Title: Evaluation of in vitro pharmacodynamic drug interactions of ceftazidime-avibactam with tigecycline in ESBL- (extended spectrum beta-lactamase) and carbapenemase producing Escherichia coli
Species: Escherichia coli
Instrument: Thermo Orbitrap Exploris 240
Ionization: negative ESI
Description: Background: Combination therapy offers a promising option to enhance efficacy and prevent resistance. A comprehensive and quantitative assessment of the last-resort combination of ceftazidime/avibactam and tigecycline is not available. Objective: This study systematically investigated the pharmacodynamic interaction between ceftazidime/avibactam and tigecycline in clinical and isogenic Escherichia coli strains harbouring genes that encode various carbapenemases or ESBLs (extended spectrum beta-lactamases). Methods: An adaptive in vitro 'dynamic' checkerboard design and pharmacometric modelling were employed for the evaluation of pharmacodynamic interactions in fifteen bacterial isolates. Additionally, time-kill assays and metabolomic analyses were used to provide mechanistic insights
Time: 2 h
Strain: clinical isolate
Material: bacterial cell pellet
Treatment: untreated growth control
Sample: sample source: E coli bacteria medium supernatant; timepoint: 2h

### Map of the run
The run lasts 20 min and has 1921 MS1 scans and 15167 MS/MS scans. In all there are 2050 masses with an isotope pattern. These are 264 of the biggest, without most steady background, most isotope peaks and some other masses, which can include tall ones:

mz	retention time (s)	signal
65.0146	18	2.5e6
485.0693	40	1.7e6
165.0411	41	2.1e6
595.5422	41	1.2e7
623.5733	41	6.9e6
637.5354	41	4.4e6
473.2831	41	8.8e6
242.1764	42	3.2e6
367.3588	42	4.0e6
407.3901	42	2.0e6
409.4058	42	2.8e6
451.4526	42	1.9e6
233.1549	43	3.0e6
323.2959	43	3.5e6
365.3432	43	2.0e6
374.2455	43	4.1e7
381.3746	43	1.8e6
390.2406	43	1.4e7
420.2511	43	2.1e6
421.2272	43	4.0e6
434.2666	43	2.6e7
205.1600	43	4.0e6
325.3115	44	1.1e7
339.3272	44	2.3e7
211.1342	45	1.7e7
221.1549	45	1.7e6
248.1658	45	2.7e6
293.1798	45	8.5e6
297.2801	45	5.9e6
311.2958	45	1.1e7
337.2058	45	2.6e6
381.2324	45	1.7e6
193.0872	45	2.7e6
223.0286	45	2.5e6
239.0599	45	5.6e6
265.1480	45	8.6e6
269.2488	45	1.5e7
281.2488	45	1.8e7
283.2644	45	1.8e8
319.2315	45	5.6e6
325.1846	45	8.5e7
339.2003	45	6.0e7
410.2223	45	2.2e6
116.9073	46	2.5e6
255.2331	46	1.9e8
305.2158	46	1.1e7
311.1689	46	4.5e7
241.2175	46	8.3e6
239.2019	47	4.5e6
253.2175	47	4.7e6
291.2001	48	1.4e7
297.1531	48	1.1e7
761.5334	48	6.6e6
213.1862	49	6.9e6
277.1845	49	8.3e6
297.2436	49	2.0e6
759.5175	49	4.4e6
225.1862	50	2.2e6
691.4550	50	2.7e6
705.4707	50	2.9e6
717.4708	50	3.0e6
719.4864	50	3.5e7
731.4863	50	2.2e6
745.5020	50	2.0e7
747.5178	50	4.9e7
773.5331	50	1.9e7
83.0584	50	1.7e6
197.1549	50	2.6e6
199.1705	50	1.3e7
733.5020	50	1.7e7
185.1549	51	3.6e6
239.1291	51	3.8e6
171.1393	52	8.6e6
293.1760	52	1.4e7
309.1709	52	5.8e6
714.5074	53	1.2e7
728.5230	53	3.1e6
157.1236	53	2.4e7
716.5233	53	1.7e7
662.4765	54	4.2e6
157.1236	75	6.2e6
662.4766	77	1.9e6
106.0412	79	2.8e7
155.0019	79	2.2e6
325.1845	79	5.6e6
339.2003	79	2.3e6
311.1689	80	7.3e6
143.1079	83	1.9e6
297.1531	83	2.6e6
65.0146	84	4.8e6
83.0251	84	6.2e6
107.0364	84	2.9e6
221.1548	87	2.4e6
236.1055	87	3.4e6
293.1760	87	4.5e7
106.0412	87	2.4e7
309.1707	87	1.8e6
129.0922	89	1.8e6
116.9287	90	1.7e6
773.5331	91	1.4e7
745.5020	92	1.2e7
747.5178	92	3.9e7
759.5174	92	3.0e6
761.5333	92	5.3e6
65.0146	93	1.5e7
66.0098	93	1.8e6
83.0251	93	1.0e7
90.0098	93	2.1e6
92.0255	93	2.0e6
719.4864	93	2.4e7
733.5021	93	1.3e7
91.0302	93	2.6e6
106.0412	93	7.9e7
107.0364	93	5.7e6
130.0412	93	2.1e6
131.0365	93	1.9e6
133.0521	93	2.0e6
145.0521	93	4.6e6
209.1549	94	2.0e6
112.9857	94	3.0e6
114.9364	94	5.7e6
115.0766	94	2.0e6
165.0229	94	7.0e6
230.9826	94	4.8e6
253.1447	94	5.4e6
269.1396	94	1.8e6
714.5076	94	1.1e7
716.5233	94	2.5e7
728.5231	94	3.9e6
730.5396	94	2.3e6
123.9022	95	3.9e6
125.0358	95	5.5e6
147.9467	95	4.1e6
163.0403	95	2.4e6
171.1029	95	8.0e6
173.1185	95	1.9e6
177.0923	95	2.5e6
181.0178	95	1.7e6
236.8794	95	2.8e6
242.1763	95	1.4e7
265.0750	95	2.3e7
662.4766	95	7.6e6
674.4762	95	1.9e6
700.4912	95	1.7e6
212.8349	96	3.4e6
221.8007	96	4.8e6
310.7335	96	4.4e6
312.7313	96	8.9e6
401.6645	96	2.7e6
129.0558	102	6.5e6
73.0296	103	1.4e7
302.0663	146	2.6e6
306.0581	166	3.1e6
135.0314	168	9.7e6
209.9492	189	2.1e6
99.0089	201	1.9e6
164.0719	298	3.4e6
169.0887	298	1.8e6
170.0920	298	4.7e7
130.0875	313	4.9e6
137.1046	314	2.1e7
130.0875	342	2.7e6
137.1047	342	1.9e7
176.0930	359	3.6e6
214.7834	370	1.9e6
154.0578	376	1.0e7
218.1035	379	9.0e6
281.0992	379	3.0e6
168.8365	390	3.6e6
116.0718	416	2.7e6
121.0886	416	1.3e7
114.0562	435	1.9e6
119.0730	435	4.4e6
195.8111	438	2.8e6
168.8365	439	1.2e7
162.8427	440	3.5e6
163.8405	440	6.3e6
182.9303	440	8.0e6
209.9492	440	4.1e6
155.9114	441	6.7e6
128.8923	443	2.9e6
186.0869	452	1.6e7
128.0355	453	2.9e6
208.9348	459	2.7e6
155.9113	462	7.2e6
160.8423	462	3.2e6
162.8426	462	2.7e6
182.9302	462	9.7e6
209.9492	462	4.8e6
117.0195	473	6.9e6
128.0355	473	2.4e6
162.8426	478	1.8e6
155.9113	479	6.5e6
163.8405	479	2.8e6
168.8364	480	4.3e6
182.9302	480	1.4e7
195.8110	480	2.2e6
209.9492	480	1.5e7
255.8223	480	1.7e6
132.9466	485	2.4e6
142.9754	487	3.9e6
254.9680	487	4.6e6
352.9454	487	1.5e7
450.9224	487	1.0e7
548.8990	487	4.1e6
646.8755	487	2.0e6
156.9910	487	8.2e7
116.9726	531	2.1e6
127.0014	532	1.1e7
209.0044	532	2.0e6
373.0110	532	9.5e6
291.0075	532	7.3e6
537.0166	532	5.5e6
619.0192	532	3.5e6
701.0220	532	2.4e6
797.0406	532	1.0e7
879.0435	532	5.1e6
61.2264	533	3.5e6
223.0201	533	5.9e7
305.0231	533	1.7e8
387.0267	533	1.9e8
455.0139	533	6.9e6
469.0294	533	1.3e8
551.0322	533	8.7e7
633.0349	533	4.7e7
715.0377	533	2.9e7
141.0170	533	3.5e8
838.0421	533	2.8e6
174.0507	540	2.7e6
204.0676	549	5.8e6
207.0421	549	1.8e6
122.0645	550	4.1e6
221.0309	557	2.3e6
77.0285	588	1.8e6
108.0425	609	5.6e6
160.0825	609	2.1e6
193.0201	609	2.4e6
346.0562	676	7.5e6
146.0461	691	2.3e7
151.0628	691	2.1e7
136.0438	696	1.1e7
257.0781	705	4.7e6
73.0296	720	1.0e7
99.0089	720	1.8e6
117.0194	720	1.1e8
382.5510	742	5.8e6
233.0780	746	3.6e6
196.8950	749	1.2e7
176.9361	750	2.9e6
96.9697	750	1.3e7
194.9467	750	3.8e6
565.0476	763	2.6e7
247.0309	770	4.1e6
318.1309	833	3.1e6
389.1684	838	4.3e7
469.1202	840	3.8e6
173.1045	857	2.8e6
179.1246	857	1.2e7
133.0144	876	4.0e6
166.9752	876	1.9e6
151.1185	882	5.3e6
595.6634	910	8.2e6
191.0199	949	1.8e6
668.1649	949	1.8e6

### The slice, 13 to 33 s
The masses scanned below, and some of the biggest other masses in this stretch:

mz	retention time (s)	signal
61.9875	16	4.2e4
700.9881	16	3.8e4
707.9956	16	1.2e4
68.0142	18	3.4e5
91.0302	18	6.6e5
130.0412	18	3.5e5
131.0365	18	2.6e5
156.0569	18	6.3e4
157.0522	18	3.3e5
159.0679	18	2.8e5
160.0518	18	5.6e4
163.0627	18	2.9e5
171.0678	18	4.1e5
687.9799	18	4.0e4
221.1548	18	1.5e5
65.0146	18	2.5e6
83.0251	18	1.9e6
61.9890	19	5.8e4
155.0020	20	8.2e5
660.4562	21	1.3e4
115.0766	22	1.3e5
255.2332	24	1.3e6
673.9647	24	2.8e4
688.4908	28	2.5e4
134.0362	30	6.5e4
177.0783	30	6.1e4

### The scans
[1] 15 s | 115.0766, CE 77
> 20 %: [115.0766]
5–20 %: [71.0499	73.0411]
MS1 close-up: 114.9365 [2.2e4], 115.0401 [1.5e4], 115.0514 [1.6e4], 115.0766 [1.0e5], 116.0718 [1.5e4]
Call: The ion is C6H11O2-. A better scan would help confirm this.
Peak formulas, by exact mass: 115.0766 C6H11O2- (precursor) | 71.0499 C4H7O- (loss of C2H4O)
Chance of each structure for C6H12O2 [M-H]-: 0.28 hexanoate, CCCCCC(=O)O | 0.06 CCC(C)CC(=O)O | 0.05 4-Methylvaleric acid, CC(C)CCC(=O)O | 0.61 none of these

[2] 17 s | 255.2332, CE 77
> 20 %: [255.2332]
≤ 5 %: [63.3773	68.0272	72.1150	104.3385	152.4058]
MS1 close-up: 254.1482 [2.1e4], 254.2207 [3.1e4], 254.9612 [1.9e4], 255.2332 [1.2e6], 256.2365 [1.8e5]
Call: The ion is C16H31O2-. A better scan would help confirm this.

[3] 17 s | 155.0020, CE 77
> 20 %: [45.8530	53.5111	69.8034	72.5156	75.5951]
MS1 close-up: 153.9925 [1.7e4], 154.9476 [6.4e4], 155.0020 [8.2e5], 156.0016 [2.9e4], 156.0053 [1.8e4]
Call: Best ion formula, uncertain: C3H7O5S-. A better scan would help confirm this.

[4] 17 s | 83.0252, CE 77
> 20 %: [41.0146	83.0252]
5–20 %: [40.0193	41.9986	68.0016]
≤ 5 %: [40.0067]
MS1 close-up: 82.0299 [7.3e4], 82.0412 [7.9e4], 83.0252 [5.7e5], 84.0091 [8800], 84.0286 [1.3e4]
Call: Likely formula C3H4N2O ([M-H]-, ion C3H3N2O-).
Peak formulas, by exact mass: 83.0252 C3H3N2O- (precursor) | 68.0016 C2N2O-• | 41.9986 CNO- (loss of C2H3N) | 40.0193 C2H2N- (loss of HNCO)
Chance of each structure for C3H4N2O [M-H]-: 0.25 N-cyanoacetamide, CC(=O)NC#N | 0.75 none of these

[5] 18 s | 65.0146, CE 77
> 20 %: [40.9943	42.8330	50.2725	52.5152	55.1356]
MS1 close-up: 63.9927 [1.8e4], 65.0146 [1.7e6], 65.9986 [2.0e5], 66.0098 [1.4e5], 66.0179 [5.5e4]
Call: The ion is C3HN2-. Another ion of the same compound would help confirm this. Some main peaks are unassigned, so the spectrum may be mixed.

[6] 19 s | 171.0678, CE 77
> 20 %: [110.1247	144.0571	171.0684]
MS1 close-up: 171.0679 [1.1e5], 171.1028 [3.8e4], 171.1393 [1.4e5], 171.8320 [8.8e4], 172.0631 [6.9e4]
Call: Likely formula C9H8N4 ([M-H]-, ion C9H7N4-). A better scan would help confirm this. The spectrum may be mixed.
Peak formulas, by exact mass: 171.0684 C9H7N4- (precursor) | 144.0571 C8H6N3- (loss of HCN)

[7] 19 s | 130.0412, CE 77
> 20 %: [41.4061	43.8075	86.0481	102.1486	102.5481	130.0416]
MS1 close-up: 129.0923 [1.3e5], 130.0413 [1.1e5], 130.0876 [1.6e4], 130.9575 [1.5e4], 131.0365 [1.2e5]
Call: The ion is C7H4N3-. A better scan would help confirm this.

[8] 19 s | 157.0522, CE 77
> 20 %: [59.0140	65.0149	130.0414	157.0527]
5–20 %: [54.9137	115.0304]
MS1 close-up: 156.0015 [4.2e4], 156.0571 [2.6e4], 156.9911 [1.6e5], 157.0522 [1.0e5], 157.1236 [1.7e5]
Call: The ion is C8H5N4-. The spectrum may be mixed.
Peak formulas, by exact mass: 157.0527 C8H5N4- (precursor) | 130.0414 C7H4N3- (loss of HCN) | 65.0149 C3HN2- (loss of C5H4N2)

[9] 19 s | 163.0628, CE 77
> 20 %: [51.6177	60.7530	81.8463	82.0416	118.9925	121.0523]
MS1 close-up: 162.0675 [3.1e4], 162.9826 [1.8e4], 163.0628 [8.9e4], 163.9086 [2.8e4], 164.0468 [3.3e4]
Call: Best ion formula, uncertain: C7H7N4O-.
Peak formulas, by exact mass: 121.0523 C5H5N4- (loss of C2H2O) | 82.0416 C3H4N3- (loss of C4H3NO)

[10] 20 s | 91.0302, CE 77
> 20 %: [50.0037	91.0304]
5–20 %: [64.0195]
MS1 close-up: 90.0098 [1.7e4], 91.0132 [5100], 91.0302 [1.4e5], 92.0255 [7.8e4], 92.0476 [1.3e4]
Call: Likely formula C5H4N2 ([M-H]-, ion C5H3N2-).
Peak formulas, by exact mass: 91.0304 C5H3N2- (precursor) | 64.0195 C4H2N- (loss of HCN) | 50.0037 C3N- (loss of C2H3N)
Chance of each structure for C5H4N2 [M-H]-: 0.11 Pyrrole-2-carbonitrile, N#Cc1ccc[nH]1 | 0.07 1H-pyrrole-3-carbonitrile, N#Cc1cc[nH]c1 | 0.03 pent-2-enedinitrile, N#CC=CCC#N | 0.79 none of these

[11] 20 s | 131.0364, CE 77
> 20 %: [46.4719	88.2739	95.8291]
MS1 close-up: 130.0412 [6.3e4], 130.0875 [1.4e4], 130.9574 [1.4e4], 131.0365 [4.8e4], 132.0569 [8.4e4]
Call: The ion is C6H3N4-. A better scan would help confirm this. Some main peaks are unassigned, so the spectrum may be mixed.

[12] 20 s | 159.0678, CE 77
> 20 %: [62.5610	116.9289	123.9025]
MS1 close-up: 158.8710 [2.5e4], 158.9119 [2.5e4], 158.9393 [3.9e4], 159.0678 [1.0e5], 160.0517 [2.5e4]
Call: Best ion formula, uncertain: C8H7N4-. A better scan would help confirm this. Some main peaks are unassigned, so the spectrum may be mixed. The spectrum may be mixed.

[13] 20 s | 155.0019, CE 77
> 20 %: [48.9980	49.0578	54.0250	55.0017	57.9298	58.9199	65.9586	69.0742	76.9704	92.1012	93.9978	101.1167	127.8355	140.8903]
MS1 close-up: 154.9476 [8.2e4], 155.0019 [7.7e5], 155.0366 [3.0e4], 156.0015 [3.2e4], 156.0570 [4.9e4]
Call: Best ion formula, uncertain: C3H7O5S-. A better scan would help confirm this. Some main peaks are unassigned, so the spectrum may be mixed.

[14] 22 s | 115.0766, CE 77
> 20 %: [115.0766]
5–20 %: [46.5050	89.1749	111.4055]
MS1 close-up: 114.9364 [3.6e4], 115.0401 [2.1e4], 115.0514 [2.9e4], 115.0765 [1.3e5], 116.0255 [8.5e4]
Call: The ion is C6H11O2-. A better scan would help confirm this. The spectrum may be mixed.

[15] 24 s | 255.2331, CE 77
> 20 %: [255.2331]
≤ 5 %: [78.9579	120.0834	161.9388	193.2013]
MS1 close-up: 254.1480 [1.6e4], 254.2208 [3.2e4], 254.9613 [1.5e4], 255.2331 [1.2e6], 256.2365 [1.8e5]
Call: Best ion formula, uncertain: C16H31O2-.

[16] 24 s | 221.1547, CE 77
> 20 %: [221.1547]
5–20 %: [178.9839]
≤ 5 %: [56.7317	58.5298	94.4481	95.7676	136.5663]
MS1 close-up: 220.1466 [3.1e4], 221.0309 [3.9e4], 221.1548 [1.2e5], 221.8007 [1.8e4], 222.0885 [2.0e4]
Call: Best ion formula, uncertain: C14H21O2-. A better scan would help confirm this.

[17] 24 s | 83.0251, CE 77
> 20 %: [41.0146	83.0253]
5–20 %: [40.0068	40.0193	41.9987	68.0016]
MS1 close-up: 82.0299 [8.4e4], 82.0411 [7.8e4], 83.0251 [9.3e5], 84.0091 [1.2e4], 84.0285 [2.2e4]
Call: Likely formula C3H4N2O ([M-H]-, ion C3H3N2O-).
Peak formulas, by exact mass: 83.0253 C3H3N2O- (precursor) | 68.0016 C2N2O-• | 41.9987 CNO- (loss of C2H3N) | 40.0193 C2H2N- (loss of HNCO)
Chance of each structure for C3H4N2O [M-H]-: 0.25 N-cyanoacetamide, CC(=O)NC#N | 0.75 none of these

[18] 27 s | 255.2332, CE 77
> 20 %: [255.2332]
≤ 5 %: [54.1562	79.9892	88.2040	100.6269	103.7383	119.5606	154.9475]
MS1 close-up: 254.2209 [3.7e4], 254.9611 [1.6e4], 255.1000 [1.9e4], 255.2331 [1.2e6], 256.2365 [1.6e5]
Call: The ion is C16H31O2-. A better scan would help confirm this.

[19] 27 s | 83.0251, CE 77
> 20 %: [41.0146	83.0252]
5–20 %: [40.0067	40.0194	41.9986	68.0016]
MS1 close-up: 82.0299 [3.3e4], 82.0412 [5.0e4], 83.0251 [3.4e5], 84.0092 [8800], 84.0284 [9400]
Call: Likely formula C3H4N2O ([M-H]-, ion C3H3N2O-).
Peak formulas, by exact mass: 83.0252 C3H3N2O- (precursor) | 68.0016 C2N2O-• | 41.9986 CNO- (loss of C2H3N) | 40.0194 C2H2N- (loss of HNCO)
Chance of each structure for C3H4N2O [M-H]-: 0.25 N-cyanoacetamide, CC(=O)NC#N | 0.75 none of these

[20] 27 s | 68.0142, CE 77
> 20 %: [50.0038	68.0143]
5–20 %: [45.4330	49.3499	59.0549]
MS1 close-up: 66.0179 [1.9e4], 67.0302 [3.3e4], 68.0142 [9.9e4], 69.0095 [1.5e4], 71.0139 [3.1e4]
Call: Likely formula C3H3NO ([M-H]-, ion C3H2NO-).
Peak formulas, by exact mass: 68.0143 C3H2NO- (precursor) | 50.0038 C3N- (loss of H2O)

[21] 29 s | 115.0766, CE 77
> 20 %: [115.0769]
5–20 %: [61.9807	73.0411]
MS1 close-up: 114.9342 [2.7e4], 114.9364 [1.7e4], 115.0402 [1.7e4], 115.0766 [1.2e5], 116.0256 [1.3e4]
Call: The ion is C6H11O2-. A better scan would help confirm this.

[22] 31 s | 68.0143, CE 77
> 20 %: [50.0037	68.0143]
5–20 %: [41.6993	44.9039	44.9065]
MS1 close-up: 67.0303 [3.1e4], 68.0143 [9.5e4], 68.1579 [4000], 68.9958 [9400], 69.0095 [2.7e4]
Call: Likely formula C3H3NO ([M-H]-, ion C3H2NO-).
Peak formulas, by exact mass: 68.0143 C3H2NO- (precursor) | 50.0037 C3N- (loss of H2O)

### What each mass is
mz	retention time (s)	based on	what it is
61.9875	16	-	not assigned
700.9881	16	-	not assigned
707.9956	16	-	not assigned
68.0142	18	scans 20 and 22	probably C3H3NO [M-H]-
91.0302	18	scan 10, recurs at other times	probably C5H4N2 [M-H]- (perhaps background, or a peak's tail)
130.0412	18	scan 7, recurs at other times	probably C7H4N3- (perhaps background, or a peak's tail)
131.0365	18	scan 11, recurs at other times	probably C6H3N4- (the spectrum may be mixed) (perhaps background, or a peak's tail)
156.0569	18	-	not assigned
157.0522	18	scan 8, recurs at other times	C8H5N4- (the spectrum may be mixed) (perhaps background, or a peak's tail)
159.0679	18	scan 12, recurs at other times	tentatively C8H7N4- (the spectrum may be mixed) (perhaps background, or a peak's tail)
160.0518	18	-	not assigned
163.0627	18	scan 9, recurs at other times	tentatively C7H7N4O- (perhaps background, or a peak's tail)
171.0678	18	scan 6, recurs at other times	probably C9H8N4 [M-H]- (the spectrum may be mixed) (perhaps background, or a peak's tail)
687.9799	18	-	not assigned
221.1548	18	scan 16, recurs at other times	tentatively C14H21O2- (perhaps background, or a peak's tail)
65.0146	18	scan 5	probably C3HN2- (the spectrum may be mixed)
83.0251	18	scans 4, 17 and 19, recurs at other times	probably C3H4N2O [M-H]- (perhaps background, or a peak's tail)
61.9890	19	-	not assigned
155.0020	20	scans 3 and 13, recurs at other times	tentatively C3H7O5S- (perhaps background, or a peak's tail)
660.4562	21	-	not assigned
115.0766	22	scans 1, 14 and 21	probably C6H11O2-
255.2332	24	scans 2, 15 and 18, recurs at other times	probably C16H31O2- (perhaps background, or a peak's tail)
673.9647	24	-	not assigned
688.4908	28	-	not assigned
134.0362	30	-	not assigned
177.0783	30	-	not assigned